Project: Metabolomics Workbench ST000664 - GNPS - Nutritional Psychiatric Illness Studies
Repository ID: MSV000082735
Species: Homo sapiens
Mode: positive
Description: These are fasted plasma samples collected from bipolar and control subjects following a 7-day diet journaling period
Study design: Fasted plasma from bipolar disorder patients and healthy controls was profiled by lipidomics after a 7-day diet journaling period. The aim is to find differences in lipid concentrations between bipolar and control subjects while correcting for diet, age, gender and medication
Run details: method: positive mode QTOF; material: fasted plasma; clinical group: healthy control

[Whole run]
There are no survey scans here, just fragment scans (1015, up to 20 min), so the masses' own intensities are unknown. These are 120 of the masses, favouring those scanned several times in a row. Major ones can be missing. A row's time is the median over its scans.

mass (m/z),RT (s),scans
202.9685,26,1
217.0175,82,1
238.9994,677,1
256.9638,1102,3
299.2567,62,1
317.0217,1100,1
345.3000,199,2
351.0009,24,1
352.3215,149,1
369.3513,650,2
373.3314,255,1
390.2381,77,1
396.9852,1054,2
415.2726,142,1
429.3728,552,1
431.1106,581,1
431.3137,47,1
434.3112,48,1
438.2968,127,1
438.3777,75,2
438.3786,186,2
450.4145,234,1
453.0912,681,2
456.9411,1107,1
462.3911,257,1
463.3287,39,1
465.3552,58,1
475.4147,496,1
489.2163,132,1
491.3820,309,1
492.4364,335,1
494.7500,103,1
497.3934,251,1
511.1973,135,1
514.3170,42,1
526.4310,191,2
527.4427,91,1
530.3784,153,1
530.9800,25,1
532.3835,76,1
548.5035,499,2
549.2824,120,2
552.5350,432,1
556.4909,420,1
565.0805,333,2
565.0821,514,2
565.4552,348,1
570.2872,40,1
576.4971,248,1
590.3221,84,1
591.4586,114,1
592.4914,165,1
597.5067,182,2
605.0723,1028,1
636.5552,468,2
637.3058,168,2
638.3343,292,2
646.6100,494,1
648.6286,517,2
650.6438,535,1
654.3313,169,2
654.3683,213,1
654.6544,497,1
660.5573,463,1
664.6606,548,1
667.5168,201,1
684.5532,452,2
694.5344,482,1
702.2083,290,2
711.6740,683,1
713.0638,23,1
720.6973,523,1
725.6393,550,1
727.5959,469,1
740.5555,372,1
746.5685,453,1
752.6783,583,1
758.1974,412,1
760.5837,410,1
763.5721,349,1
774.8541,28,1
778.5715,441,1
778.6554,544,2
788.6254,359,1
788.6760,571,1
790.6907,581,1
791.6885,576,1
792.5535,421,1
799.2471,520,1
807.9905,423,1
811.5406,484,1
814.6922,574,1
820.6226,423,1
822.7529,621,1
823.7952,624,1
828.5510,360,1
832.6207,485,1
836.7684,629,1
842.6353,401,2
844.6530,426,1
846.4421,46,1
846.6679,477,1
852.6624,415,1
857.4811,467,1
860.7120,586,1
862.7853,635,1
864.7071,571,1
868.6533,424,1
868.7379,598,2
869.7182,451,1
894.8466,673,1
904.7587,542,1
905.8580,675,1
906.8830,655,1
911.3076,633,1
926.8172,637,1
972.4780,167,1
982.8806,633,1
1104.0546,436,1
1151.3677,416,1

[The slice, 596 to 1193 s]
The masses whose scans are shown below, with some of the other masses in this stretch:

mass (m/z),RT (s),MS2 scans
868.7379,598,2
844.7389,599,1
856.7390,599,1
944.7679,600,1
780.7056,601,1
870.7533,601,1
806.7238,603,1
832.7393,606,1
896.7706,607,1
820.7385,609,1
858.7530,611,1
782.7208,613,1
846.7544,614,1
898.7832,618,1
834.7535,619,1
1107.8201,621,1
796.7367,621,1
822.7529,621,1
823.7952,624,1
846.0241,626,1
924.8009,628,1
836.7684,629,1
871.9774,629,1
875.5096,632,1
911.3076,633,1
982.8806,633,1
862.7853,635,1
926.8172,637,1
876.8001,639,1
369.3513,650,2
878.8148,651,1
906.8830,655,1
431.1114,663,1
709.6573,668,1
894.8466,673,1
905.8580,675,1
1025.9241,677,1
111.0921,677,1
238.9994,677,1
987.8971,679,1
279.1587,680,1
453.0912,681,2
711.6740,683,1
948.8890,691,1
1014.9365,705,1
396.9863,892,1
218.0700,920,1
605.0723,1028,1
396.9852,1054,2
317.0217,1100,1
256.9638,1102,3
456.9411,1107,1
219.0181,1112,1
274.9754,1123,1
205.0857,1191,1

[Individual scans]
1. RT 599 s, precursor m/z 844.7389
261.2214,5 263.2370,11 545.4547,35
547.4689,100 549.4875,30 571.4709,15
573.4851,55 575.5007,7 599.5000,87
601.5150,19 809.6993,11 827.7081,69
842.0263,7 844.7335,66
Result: Level 3: TG 50:4 | C53H94O6 | [M+NH4]+.

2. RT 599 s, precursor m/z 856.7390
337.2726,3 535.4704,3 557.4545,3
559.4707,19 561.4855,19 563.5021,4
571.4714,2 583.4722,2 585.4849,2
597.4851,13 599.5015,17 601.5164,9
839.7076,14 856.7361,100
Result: triacylglycerol; TG 51:5; C54H94O6; [M+NH4]+. Only the total of carbons and double bonds is known.

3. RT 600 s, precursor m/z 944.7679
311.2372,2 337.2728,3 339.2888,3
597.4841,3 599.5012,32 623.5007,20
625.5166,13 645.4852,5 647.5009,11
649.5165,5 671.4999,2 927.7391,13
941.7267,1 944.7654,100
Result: triacylglycerol; TG 58:10; C61H98O6; [M+NH4]+. Only the total of carbons and double bonds is known.

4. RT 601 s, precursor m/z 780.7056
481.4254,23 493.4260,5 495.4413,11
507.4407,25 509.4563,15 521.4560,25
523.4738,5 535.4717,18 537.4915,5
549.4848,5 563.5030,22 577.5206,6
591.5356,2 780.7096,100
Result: triacylglycerol; TG 45:1; C48H90O6; [M+NH4]+.

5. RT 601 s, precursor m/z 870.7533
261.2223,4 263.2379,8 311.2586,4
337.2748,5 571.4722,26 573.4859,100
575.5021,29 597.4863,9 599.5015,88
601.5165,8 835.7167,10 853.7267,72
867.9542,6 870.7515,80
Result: Level 3: TG 52:5 | C55H96O6 | [M+NH4]+.

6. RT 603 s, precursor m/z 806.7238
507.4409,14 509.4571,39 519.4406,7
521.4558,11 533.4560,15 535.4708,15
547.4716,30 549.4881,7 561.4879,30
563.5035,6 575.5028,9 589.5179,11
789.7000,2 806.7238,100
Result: Level 3: TG 47:2 | C50H92O6 | [M+NH4]+. Only the total of carbons and double bonds is known.

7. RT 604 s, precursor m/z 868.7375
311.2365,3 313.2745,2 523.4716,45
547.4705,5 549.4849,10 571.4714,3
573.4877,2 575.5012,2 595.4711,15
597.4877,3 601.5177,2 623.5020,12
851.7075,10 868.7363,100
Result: Lipid: TG 52:6 (C55H94O6, [M+NH4]+). Only the total of carbons and double bonds is known.

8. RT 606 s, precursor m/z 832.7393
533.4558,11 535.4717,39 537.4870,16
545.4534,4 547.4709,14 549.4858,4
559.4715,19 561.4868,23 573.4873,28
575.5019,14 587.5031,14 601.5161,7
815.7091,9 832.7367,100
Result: Level 3: TG 49:3 | C52H94O6 | [M+NH4]+. Sum composition; the individual chains are not resolved.

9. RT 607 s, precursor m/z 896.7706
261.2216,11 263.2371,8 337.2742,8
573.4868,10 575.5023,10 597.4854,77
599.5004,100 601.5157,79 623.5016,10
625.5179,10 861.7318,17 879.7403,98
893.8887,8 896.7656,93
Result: [M+NH4]+ of TG 54:6, C57H98O6 (rule-based lipid annotation). Only the total of carbons and double bonds is known.

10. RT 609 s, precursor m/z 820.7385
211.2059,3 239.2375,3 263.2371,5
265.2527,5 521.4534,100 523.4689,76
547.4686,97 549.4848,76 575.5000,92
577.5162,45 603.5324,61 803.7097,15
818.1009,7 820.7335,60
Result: triacylglycerol; TG 48:2; C51H94O6; [M+NH4]+. Only the total of carbons and double bonds is known.

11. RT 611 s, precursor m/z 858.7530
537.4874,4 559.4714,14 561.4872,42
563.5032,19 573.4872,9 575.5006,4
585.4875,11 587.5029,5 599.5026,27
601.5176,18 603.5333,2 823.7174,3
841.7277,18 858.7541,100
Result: Level 3: TG 51:4 | C54H96O6 | [M+NH4]+.

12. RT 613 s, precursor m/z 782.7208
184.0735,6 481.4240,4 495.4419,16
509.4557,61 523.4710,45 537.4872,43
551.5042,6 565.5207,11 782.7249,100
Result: [M+NH4]+ of TG 45:0, C48H92O6 (rule-based lipid annotation).

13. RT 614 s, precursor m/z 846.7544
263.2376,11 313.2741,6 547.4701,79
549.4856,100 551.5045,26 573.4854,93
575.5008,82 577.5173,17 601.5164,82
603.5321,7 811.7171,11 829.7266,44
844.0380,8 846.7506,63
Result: Level 3: TG 50:3 | C53H96O6 | [M+NH4]+.

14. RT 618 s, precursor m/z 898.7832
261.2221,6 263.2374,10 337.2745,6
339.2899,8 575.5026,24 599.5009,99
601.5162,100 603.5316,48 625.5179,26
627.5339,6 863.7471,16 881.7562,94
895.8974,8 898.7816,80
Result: [M+NH4]+ of TG 54:5, C57H100O6 (rule-based lipid annotation). Sum composition; the individual chains are not resolved.

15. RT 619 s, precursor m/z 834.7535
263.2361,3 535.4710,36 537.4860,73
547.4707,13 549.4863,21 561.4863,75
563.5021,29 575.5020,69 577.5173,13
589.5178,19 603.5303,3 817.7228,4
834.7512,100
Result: triacylglycerol; TG 49:2; C52H96O6; [M+NH4]+.

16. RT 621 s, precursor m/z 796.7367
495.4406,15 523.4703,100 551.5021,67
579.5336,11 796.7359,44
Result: Level 3: TG 46:0 | C49H94O6 | [M+NH4]+. Only the total of carbons and double bonds is known.

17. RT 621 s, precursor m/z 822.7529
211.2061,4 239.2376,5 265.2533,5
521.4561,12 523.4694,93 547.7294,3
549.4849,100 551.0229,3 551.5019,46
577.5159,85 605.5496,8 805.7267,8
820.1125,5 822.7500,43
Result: triacylglycerol; TG 48:1; C51H96O6; [M+NH4]+. Only the total of carbons and double bonds is known.

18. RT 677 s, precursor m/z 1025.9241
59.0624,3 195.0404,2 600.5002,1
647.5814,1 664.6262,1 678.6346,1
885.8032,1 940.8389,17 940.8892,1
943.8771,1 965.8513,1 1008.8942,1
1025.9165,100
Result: Best ion formula, uncertain: C65H121N2O6+. This ion alone may not settle the call.

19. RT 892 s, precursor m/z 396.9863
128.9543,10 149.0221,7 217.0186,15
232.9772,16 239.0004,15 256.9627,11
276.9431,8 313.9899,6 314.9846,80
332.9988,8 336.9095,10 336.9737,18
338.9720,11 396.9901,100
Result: Reads as inorganic or metal-containing ion.

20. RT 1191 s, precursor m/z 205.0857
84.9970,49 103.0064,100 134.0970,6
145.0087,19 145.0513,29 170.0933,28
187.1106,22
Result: Likely calcium adduct ion: CaC6H17N2O3+.

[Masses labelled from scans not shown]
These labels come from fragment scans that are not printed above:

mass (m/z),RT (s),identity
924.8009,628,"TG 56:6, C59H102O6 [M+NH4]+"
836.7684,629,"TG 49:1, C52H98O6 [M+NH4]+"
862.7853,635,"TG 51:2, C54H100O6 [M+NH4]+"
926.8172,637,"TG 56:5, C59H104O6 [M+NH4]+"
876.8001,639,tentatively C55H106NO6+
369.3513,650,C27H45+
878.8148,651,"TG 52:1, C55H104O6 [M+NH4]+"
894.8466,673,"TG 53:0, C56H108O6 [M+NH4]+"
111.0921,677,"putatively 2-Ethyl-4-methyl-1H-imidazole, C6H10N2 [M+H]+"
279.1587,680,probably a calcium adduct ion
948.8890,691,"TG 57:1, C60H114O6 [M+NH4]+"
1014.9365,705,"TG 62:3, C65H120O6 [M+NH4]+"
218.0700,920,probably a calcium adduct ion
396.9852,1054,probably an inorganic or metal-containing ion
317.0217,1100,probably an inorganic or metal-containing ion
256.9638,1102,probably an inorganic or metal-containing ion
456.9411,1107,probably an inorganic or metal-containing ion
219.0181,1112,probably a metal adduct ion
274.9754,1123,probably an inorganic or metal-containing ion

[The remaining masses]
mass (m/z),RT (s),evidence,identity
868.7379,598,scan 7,"TG 52:6, C55H94O6 [M+NH4]+"
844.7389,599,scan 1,"TG 50:4, C53H94O6 [M+NH4]+"
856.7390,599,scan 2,"TG 51:5, C54H94O6 [M+NH4]+"
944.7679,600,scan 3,"TG 58:10, C61H98O6 [M+NH4]+"
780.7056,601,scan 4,"TG 45:1, C48H90O6 [M+NH4]+"
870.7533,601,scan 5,"TG 52:5, C55H96O6 [M+NH4]+"
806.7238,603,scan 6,"TG 47:2, C50H92O6 [M+NH4]+"
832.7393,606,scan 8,"TG 49:3, C52H94O6 [M+NH4]+"
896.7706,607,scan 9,"TG 54:6, C57H98O6 [M+NH4]+"
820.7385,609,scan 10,"TG 48:2, C51H94O6 [M+NH4]+"
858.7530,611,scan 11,"TG 51:4, C54H96O6 [M+NH4]+"
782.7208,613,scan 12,"TG 45:0, C48H92O6 [M+NH4]+"
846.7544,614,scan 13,"TG 50:3, C53H96O6 [M+NH4]+"
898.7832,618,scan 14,"TG 54:5, C57H100O6 [M+NH4]+"
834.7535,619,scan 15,"TG 49:2, C52H96O6 [M+NH4]+"
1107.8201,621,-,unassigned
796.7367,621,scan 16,"TG 46:0, C49H94O6 [M+NH4]+"
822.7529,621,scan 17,"TG 48:1, C51H96O6 [M+NH4]+"
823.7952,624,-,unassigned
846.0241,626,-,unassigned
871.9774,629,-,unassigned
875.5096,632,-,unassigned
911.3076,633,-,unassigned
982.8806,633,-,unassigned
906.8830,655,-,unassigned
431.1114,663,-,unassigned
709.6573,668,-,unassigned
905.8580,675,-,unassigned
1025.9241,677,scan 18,tentatively C65H121N2O6+
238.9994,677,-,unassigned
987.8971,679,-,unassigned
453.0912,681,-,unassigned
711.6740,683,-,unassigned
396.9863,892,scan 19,probably an inorganic or metal-containing ion
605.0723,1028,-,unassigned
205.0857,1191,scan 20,probably a calcium adduct ion